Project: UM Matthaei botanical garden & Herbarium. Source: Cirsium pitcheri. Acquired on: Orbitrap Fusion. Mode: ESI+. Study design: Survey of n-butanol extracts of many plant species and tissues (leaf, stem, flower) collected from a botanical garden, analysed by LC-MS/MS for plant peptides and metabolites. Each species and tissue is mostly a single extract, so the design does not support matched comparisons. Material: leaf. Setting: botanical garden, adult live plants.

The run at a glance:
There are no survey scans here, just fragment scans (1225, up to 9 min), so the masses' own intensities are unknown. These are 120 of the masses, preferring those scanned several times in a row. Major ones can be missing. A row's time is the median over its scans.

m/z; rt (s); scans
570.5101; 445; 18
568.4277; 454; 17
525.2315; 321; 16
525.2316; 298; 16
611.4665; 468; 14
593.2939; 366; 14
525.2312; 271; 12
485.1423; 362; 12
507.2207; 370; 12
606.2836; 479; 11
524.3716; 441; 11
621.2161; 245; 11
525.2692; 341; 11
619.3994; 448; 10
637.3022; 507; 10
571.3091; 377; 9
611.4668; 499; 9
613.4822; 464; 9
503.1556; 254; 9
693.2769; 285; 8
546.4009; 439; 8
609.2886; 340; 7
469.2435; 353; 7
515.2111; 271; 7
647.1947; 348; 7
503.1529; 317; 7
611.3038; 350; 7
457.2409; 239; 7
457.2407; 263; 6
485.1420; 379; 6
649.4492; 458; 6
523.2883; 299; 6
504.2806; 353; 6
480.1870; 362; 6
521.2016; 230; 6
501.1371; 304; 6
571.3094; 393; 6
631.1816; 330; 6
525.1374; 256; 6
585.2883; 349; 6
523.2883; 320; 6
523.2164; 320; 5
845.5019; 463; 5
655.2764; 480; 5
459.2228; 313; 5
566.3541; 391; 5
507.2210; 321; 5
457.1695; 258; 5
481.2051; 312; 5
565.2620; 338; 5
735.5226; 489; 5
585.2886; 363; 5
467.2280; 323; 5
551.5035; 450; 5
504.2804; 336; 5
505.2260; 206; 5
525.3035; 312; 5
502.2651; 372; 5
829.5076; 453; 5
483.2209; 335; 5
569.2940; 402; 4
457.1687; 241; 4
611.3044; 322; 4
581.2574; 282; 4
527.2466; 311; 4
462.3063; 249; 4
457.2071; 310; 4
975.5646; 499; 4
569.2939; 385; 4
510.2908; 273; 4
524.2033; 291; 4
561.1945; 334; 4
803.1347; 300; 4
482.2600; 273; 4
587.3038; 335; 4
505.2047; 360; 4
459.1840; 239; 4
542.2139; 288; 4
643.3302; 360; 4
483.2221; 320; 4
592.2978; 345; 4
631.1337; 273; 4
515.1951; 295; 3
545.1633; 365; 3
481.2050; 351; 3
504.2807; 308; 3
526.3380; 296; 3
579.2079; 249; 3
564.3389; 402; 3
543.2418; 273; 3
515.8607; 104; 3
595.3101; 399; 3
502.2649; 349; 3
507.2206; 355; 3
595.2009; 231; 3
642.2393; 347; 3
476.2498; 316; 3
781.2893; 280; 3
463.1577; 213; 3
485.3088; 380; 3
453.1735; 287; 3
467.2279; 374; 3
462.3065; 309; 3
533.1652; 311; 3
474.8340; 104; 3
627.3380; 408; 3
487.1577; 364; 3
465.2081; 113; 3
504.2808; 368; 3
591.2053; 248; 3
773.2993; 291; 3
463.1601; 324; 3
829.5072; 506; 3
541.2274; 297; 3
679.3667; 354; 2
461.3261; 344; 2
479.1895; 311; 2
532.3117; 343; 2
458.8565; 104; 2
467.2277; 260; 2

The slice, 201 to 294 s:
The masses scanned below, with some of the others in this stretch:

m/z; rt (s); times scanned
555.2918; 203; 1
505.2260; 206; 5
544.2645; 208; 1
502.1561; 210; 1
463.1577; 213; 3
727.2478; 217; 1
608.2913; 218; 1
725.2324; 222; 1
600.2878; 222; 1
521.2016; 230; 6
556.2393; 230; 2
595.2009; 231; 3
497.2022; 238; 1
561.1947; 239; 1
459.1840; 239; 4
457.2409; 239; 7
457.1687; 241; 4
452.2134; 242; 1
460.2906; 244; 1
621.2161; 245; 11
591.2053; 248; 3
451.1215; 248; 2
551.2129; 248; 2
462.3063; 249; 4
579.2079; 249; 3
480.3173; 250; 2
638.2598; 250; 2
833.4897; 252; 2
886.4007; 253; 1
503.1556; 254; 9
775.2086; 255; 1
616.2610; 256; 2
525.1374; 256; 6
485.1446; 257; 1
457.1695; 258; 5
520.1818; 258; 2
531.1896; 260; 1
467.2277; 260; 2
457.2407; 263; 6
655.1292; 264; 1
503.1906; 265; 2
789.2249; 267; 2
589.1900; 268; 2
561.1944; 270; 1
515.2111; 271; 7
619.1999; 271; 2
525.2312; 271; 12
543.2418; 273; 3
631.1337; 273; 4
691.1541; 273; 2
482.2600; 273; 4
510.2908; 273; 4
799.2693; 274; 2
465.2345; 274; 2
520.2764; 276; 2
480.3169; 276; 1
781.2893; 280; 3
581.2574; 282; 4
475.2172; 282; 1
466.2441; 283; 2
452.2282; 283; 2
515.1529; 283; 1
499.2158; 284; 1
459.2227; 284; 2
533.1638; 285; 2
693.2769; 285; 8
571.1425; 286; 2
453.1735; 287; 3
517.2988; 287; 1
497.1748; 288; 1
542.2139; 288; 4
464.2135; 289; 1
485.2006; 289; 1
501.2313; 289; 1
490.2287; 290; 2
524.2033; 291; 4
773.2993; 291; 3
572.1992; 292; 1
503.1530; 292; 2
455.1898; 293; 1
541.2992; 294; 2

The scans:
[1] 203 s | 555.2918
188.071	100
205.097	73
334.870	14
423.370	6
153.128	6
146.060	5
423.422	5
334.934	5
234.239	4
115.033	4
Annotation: Fragments with one fitting formula: 153.128 C10H17O+. Tentative formulas, best first: C27H43N2O10+, score 0.15. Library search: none.

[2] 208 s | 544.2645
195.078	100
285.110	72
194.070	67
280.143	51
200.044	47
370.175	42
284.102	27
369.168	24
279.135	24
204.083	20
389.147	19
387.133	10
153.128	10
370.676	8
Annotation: Fragments with one fitting formula: 153.128 C10H17O+. Formula: undetermined. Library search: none.

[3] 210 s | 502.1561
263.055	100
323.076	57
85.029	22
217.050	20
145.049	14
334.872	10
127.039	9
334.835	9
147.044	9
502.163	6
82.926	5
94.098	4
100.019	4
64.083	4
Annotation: C21H28NO13+; most likely C21H24O13 as [M+NH4]+. No structure assigned. (p = 0.97). Class: Organooxygen compounds.
Structure candidates for C21H24O13 [M+NH4]+, most likely first: 0.07 O=C1CC(c2ccc(O)cc2)C2(O1)C(=O)OC1C(OC3OC(CO)C(O)C(O)C3O)COC12O; 0.04 O=C1CC(c2ccc(O)cc2)C2(O1)C(=O)OC1C(O)COC12OC1OC(CO)C(O)C(O)C1O; 0.89 none of these
Peak formulas, by exact mass: 323.076 C15H15O8+; 263.055 C13H11O6+; 217.050 C12H9O4+; 147.044 C9H7O2+; 145.049 C6H9O4+; 127.039 C6H7O3+; 85.029 C4H5O2+

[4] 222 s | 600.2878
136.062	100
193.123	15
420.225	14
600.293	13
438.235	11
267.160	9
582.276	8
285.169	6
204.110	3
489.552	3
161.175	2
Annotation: Ion formula probably C26H42N5O11+. (p = 0.51).
Peak formulas, by exact mass: 600.293 C26H42N5O11+ precursor; 582.276 C26H40N5O10+ loss of H2O; 438.235 C20H32N5O6+; 420.225 C20H30N5O5+; 285.169 C15H25O5+; 193.123 C12H17O2+; 136.062 C5H6N5+

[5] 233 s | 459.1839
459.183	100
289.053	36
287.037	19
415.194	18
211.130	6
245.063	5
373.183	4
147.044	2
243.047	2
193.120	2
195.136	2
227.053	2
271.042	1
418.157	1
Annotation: C19H32NaO11+; most likely C19H32O11 as [M+Na]+. No structure assigned. (p = 0.99).
Peak formulas, by exact mass: 459.183 C19H32NaO11+ precursor; 415.194 C18H32NaO9+ loss of CO2; 373.183 C16H30NaO8+ loss of C3H2O3; 289.053 C9H14NaO9+; 287.037 C9H12NaO9+; 245.063 C8H14NaO7+; 243.047 C8H12NaO7+; 227.053 C8H12NaO6+; 211.130 C10H20NaO3+; 195.136 C10H20NaO2+; 193.120 C10H18NaO2+; 147.044 C9H7O2+

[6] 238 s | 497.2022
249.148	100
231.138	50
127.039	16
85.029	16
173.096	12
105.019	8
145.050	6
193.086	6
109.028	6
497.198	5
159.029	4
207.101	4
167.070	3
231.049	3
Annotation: Composition C24H33O11+; not identified further. (p = 0.99).
Peak formulas, by exact mass: 497.198 C24H33O11+ precursor; 249.148 C15H21O3+; 231.138 C15H19O2+; 193.086 C11H13O3+; 173.096 C12H13O+; 145.050 C6H9O4+; 127.039 C6H7O3+; 109.028 C6H5O2+; 105.019 C3H5O4+; 85.029 C4H5O2+

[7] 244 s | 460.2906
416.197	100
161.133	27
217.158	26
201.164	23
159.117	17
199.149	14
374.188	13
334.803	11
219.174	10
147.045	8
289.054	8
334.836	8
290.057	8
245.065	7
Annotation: Ion formula probably C23H42NO8+. Another ion of the same compound would help confirm this.

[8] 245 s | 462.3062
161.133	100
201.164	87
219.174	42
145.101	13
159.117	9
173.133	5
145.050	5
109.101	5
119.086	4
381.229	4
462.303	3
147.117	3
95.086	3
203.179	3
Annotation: C23H44NO8+; most likely C23H40O8 as [M+NH4]+. No structure assigned. (p = 0.94).
Peak formulas, by exact mass: 462.303 C23H44NO8+ precursor; 219.174 C15H23O+; 201.164 C15H21+; 173.133 C13H17+; 161.133 C12H17+; 159.117 C12H15+; 145.101 C11H13+; 145.050 C6H9O4+; 109.101 C8H13+

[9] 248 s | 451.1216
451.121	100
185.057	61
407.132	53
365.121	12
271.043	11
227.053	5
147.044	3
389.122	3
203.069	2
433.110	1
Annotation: C19H24NaO11+; most likely C19H24O11 as [M+Na]+. No structure assigned. (p = 0.99).
Structure candidates for C19H24O11 [M+Na]+, most likely first: 0.13 COc1cc(C=CCO)ccc1OC1OC(COC(=O)CC(=O)O)C(O)C(O)C1O (in silico); 0.87 none of these
Peak formulas, by exact mass: 451.121 C19H24NaO11+ precursor; 407.132 C18H24NaO9+ loss of CO2; 389.122 C18H22NaO8+ loss of CH2O3; 365.121 C16H22NaO8+ loss of C3H2O3; 271.043 C9H12NaO8+; 227.053 C8H12NaO6+; 185.057 C10H10NaO2+; 147.044 C9H7O2+

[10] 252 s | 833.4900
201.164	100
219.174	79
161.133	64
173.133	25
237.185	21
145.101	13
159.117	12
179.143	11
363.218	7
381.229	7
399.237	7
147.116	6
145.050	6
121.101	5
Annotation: Composition C42H73O16+; not identified further. (p = 0.99).
Peak formulas, by exact mass: 399.237 C21H35O7+; 381.229 C21H33O6+; 363.218 C21H31O5+; 237.185 C15H25O2+; 219.174 C15H23O+; 201.164 C15H21+; 179.143 C12H19O+; 173.133 C13H17+; 161.133 C12H17+; 159.117 C12H15+; 147.116 C11H15+; 145.101 C11H13+; 145.050 C6H9O4+; 121.101 C9H13+

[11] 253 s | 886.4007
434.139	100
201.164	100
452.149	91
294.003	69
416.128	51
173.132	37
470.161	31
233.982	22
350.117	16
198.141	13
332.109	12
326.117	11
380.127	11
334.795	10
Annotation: Fragments with one fitting formula: 173.132 C13H17+. Formula: undetermined. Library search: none.

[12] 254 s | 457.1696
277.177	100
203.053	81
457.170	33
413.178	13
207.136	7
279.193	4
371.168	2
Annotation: Ion formula probably C21H29O11+. Another ion of the same compound would help confirm this.

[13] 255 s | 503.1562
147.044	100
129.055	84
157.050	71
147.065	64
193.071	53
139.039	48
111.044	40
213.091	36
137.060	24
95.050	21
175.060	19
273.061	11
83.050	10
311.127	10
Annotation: C25H27O11+; most likely C25H26O11 as [M+H]+. No structure assigned. (p = 0.85).
Peak formulas, by exact mass: 311.127 C19H19O4+; 273.061 C11H13O8+; 213.091 C14H13O2+; 193.071 C7H13O6+; 175.060 C7H11O5+; 157.050 C7H9O4+; 147.065 C6H11O4+; 147.044 C9H7O2+; 139.039 C7H7O3+; 137.060 C8H9O2+; 129.055 C6H9O3+; 111.044 C6H7O2+; 95.050 C6H7O+; 83.050 C5H7O+

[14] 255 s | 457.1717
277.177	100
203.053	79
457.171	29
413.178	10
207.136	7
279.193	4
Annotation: Ion formula probably C21H29O11+. Another ion of the same compound would help confirm this.

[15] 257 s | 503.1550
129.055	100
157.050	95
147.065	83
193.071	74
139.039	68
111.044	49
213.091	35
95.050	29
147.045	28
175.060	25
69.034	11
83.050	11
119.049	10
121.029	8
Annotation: Composition C25H27O11+; not identified further. (p = 0.95).
Peak formulas, by exact mass: 213.091 C14H13O2+; 193.071 C7H13O6+; 175.060 C7H11O5+; 157.050 C7H9O4+; 147.065 C6H11O4+; 147.045 C9H7O2+; 139.039 C7H7O3+; 129.055 C6H9O3+; 121.029 C7H5O2+; 119.049 C8H7O+; 111.044 C6H7O2+; 95.050 C6H7O+; 83.050 C5H7O+; 69.034 C4H5O+

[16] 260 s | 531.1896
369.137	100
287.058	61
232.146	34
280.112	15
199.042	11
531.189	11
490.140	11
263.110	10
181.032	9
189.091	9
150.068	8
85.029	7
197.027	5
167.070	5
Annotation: Neutral losses: C6H10O5 to 369.137. Fragments with one fitting formula: 85.029 C4H5O2+. Tentative formulas, best first: C24H35O11S+, score 0.08. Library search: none.

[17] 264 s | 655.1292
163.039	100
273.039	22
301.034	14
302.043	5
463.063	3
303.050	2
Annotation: Tentative formulas, best first: C29H28NaO16+, score 0.22. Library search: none.

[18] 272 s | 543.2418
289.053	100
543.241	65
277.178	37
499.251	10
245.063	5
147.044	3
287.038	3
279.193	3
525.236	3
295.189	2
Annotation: C24H40NaO12+; most likely C24H40O12 as [M+Na]+. No structure assigned. (p = 0.94).
Peak formulas, by exact mass: 543.241 C24H40NaO12+ precursor; 499.251 C23H40NaO10+ loss of CO2; 289.053 C9H14NaO9+; 277.178 C15H26NaO3+; 245.063 C8H14NaO7+

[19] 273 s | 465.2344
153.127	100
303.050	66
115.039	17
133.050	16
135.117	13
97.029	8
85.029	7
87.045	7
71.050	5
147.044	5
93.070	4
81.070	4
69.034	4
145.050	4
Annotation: Composition C21H37O11+; not identified further. (p = 1.00).
Peak formulas, by exact mass: 153.127 C10H17O+; 147.044 C9H7O2+; 135.117 C10H15+; 133.050 C5H9O4+; 115.039 C5H7O3+; 97.029 C5H5O2+; 93.070 C7H9+; 87.045 C4H7O2+; 85.029 C4H5O2+; 71.050 C4H7O+

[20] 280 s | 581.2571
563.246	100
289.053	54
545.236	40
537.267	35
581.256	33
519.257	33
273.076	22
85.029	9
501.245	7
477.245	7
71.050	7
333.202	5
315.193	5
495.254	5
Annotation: C27H42NaO12+; most likely C27H42O12 as [M+Na]+. No structure assigned. (p = 0.96).
Peak formulas, by exact mass: 581.256 C27H42NaO12+ precursor; 563.246 C27H40NaO11+ loss of H2O; 537.267 C26H42NaO10+ loss of CO2; 519.257 C26H40NaO9+ loss of CH2O3; 501.245 C26H38NaO8+ loss of CH4O4; 477.245 C24H38NaO8+; 333.202 C18H30NaO4+; 315.193 C18H28NaO3+; 289.053 C9H14NaO9+; 273.076 C15H13O5+; 85.029 C4H5O2+; 71.050 C4H7O+

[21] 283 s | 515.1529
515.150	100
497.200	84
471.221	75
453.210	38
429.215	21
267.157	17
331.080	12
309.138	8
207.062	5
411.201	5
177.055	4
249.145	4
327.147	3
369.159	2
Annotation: Composition C24H28NaO11+; not identified further. Another ion of the same compound would help confirm this.

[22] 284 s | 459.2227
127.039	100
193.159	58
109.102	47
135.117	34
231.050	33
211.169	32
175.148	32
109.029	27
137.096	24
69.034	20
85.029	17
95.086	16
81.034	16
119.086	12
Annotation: [M+H]+ of C22H34O10; a weak lead is CC1=CC(=O)CC(C)(C)C1CCC(C)OC1OC(COC(=O)CC(=O)O)C(O)C(O)C1O or something close to it. (p = 0.64).
Peak formulas, by exact mass: 231.050 C9H11O7+; 211.169 C13H23O2+; 193.159 C13H21O+; 175.148 C13H19+; 137.096 C9H13O+; 135.117 C10H15+; 127.039 C6H7O3+; 119.086 C9H11+; 109.102 C8H13+; 109.029 C6H5O2+; 95.086 C7H11+; 85.029 C4H5O2+; 81.034 C5H5O+; 69.034 C4H5O+

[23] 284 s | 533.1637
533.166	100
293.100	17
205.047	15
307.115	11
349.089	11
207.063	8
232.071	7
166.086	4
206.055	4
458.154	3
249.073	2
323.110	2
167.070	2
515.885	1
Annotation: C24H30NaO12+; most likely C24H30O12 as [M+Na]+. No structure assigned. (p = 0.95).
Peak formulas, by exact mass: 533.166 C24H30NaO12+ precursor; 458.154 C22H27NaO9+•; 349.089 C15H18NaO8+; 323.110 C14H20NaO7+; 307.115 C14H20NaO6+; 293.100 C13H18NaO6+; 249.073 C11H14NaO5+; 232.071 C11H13NaO4+•; 207.063 C9H12NaO4+; 206.055 C9H11NaO4+•; 205.047 C9H10NaO4+; 167.070 C9H11O3+

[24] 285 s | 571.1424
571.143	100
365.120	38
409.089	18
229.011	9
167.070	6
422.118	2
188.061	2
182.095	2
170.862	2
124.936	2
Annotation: C26H28NaO13+; most likely C26H28O13 as [M+Na]+. No structure assigned. (p = 0.99). Class: Coumarinolignans.
Peak formulas, by exact mass: 571.143 C26H28NaO13+ precursor; 409.089 C20H18NaO8+; 365.120 C16H22NaO8+; 229.011 C10H6NaO5+; 167.070 C9H11O3+

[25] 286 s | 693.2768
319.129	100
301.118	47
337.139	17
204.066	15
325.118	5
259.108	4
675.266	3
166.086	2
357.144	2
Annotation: C35H41N4O11+; most likely C35H40N4O11 as [M+H]+. No structure assigned. (p = 0.74). Class: Tetrapyrroles and derivatives.
Structure candidates for C35H40N4O11 [M+H]+, most likely first: 0.11 COC(=O)C1C(=O)c2c([nH]c(Cc3[nH]c(C=O)c(C)c3CCO)c2C)C1c1[nH]c(C=C2NC(=O)C(C(O)CO)=C2CO)c(C)c1CCC(=O)O (in silico); 0.89 none of these
Peak formulas, by exact mass: 337.139 C16H21N2O6+; 325.118 C18H17N2O4+; 319.129 C16H19N2O5+; 301.118 C16H17N2O4+; 204.066 C11H10NO3+

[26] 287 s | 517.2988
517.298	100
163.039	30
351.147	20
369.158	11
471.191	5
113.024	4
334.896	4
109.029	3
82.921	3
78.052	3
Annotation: Fragments with one fitting formula: 113.024 C5H5O3+, 109.029 C6H5O2+. Formula: undetermined. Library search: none.

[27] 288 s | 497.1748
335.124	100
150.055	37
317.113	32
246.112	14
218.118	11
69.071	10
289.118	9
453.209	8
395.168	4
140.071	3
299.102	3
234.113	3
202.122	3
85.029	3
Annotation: C22H29N2O11+; most likely C22H28N2O11 as [M+H]+. No structure assigned. (p = 0.72).
Peak formulas, by exact mass: 335.124 C16H19N2O6+; 317.113 C16H17N2O5+; 289.118 C15H17N2O4+; 246.112 C14H16NO3+; 218.118 C13H16NO2+; 150.055 C8H8NO2+; 69.071 C5H9+

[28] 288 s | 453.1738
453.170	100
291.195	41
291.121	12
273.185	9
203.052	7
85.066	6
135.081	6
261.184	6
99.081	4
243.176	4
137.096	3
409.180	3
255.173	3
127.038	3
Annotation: Neutral losses: C6H10O5 to 291.121. Fragments with one fitting formula: 99.081 C6H11O+, 85.066 C5H9O+. Tentative formulas, best first: C20H30NaO10+, score 0.45. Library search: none.

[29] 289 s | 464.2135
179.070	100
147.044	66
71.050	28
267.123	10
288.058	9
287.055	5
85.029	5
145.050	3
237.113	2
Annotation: Ion formula probably C20H34NO11+. (p = 0.51).
Peak formulas, by exact mass: 288.058 C7H14NO11+; 267.123 C14H19O5+; 179.070 C10H11O3+; 147.044 C9H7O2+; 85.029 C4H5O2+; 71.050 C4H7O+

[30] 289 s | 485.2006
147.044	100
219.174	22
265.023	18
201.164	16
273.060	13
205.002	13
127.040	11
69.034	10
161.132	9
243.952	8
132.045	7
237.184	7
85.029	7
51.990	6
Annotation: Fragments with one fitting formula: 127.040 C6H7O3+, 85.029 C4H5O2+, 69.034 C4H5O+. Formula: undetermined. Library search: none.

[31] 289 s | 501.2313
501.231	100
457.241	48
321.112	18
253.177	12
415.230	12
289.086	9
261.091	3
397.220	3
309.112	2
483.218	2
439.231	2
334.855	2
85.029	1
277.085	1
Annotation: C22H38NaO11+; most likely C22H38O11 as [M+Na]+. No structure assigned. (p = 0.78).
Peak formulas, by exact mass: 501.231 C22H38NaO11+ precursor; 457.241 C21H38NaO9+ loss of CO2; 415.230 C19H36NaO8+ loss of C3H2O3; 397.220 C19H34NaO7+; 261.091 C18H13O2+; 253.177 C13H26NaO3+

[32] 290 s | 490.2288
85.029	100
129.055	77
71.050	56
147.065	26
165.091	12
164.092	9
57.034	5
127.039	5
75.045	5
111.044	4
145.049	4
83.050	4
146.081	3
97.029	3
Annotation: [M+NH4]+ of C22H32O11; a weak lead is Eugenol rutinoside, C=CCc1ccc(OC2OC(COC3OC(C)C(O)C(O)C3O)C(O)C(O)C2O)c(OC)c1 or something close to it. (p = 0.52).
Structure candidates for C22H32O11 [M+NH4]+, most likely first: 0.35 Eugenol rutinoside, C=CCc1ccc(OC2OC(COC3OC(C)C(O)C(O)C3O)C(O)C(O)C2O)c(OC)c1; 0.65 none of these
Peak formulas, by exact mass: 165.091 C10H13O2+; 164.092 C6H14NO4+; 147.065 C6H11O4+; 145.049 C6H9O4+; 129.055 C6H9O3+; 127.039 C6H7O3+; 111.044 C6H7O2+; 85.029 C4H5O2+; 75.045 C3H7O2+; 71.050 C4H7O+; 57.034 C3H5O+

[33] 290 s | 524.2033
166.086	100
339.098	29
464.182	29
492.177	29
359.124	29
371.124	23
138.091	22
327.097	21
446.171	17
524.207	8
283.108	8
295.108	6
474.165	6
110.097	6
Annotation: C27H30N3O8+; most likely C27H29N3O8 as [M+H]+. No structure assigned. (p = 0.83).
Peak formulas, by exact mass: 524.207 C27H30N3O8+ precursor; 492.177 C26H26N3O7+ loss of CH4O; 474.165 C26H24N3O6+; 464.182 C25H26N3O6+ loss of C2H4O2; 446.171 C25H24N3O5+ loss of C2H6O3; 371.124 C19H19N2O6+; 359.124 C18H19N2O6+; 339.098 C18H15N2O5+; 327.097 C17H15N2O5+; 295.108 C17H15N2O3+; 283.108 C16H15N2O3+; 166.086 C9H12NO2+; 138.091 C8H12NO+; 110.097 C7H12N+

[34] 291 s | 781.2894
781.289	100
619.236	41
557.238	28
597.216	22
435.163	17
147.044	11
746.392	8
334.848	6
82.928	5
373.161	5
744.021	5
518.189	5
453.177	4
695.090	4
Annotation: C35H50NaO18+; most likely C35H50O18 as [M+Na]+. No structure assigned. (p = 0.77).
Peak formulas, by exact mass: 781.289 C35H50NaO18+ precursor; 619.236 C29H40NaO13+; 453.177 C22H29O10+; 435.163 C20H28NaO9+; 147.044 C9H7O2+

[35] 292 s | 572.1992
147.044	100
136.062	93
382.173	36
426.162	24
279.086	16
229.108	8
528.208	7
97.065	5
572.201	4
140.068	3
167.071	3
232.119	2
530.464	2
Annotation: Ion formula probably C25H34NO14+. A better scan would help confirm this. (p = 0.90).
Peak formulas, by exact mass: 572.201 C25H34NO14+ precursor; 528.208 C24H34NO12+ loss of CO2; 426.162 C16H28NO12+; 382.173 C15H28NO10+; 279.086 C14H15O6+; 229.108 C11H17O5+; 147.044 C9H7O2+; 97.065 C6H9O+

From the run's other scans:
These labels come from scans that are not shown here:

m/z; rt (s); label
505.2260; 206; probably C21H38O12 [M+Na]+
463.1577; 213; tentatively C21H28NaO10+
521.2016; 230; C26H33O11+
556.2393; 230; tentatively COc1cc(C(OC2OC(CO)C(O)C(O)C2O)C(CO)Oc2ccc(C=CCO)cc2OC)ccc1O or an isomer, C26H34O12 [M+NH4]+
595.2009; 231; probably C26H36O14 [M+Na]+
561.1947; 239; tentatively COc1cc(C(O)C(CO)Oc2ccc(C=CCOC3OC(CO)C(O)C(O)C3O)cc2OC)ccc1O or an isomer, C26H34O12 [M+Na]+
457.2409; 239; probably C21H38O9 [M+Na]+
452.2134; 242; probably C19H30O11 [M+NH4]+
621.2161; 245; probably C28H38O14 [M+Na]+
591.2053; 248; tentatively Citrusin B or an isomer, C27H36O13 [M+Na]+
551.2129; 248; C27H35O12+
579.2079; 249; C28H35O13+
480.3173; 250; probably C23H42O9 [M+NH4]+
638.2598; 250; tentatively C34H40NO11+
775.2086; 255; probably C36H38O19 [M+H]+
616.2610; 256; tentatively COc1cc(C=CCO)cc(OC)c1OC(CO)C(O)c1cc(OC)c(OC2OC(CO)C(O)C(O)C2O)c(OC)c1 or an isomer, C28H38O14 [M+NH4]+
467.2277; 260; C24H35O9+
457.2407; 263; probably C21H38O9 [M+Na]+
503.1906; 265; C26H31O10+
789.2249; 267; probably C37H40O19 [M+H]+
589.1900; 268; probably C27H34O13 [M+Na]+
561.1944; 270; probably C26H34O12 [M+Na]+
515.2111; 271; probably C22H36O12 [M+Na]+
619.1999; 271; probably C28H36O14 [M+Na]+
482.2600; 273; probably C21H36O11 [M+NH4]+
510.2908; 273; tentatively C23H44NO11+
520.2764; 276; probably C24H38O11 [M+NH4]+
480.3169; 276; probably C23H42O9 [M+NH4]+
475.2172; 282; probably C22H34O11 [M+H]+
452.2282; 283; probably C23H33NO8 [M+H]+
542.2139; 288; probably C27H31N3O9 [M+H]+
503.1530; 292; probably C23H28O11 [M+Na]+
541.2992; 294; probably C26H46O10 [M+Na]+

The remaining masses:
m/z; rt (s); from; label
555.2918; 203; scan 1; unassigned
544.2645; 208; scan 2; unassigned
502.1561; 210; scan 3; probably C21H24O13 [M+NH4]+
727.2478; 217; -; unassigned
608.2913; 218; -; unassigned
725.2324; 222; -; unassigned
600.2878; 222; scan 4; tentatively C26H42N5O11+
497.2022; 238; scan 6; C24H33O11+
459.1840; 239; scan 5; probably C19H32O11 [M+Na]+
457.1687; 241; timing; probably [M+Na]+ of the molecule that gives 452.2134 (C19H30O11)
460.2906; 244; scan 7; tentatively C23H42NO8+
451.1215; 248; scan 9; probably C19H24O11 [M+Na]+
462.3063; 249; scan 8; probably C23H40O8 [M+NH4]+
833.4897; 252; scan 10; C42H73O16+
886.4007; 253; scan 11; unassigned
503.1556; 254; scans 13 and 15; probably C25H26O11 [M+H]+
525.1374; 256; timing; probably [M+Na]+ of the molecule that gives 503.1556 (C25H26O11)
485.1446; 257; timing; probably [M+H-H2O]+ of the molecule that gives 503.1556 (C25H26O11)
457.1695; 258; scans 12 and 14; tentatively C21H29O11+
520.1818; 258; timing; probably [M+NH4]+ of the molecule that gives 503.1556 (C25H26O11)
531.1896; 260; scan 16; unassigned
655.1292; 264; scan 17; unassigned
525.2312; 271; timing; probably [M+Na]+ of the molecule that gives 520.2764 (C24H38O11)
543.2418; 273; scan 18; probably C24H40O12 [M+Na]+
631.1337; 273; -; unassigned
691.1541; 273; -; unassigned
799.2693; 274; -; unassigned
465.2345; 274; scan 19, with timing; probably [M+H]+ of the molecule that gives 482.2600 (C21H36O11)
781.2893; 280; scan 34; probably C35H50O18 [M+Na]+
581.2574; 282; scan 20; probably C27H42O12 [M+Na]+
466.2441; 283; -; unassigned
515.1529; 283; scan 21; probably C24H28NaO11+
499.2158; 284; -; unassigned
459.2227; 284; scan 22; tentatively CC1=CC(=O)CC(C)(C)C1CCC(C)OC1OC(COC(=O)CC(=O)O)C(O)C(O)C1O or an isomer, C22H34O10 [M+H]+
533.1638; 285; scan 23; probably C24H30O12 [M+Na]+
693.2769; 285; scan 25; probably C35H40N4O11 [M+H]+
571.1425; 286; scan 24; probably C26H28O13 [M+Na]+
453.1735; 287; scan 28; unassigned
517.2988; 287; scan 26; unassigned
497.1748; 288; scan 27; probably C22H28N2O11 [M+H]+
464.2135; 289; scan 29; tentatively C20H34NO11+
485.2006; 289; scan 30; unassigned
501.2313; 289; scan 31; probably C22H38O11 [M+Na]+
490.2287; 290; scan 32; tentatively Eugenol rutinoside or an isomer, C22H32O11 [M+NH4]+
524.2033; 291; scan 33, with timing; probably [M+H-H2O]+ of the molecule that gives 542.2139 (C27H31N3O9)
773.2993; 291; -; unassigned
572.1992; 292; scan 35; tentatively C25H34NO14+
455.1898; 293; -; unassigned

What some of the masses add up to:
- At 242 s, 2 masses probably come from one molecule, C19H30O11: 452.2134 [M+NH4]+ and 457.1687 [M+Na]+.
- At 254 s, 4 masses probably come from one molecule, C25H26O11: 503.1556 [M+H]+, 525.1374 [M+Na]+, 520.1818 [M+NH4]+ and 485.1446 [M+H-H2O]+.
- At 273 s, 2 masses probably come from one molecule, C21H36O11: 482.2600 [M+NH4]+ and 465.2345 [M+H]+.
- At 276 s, 2 masses probably come from one molecule, C24H38O11: 520.2764 [M+NH4]+ and 525.2312 [M+Na]+.
- At 288 s, 2 masses probably come from one molecule, C27H31N3O9: 542.2139 [M+H]+ and 524.2033 [M+H-H2O]+.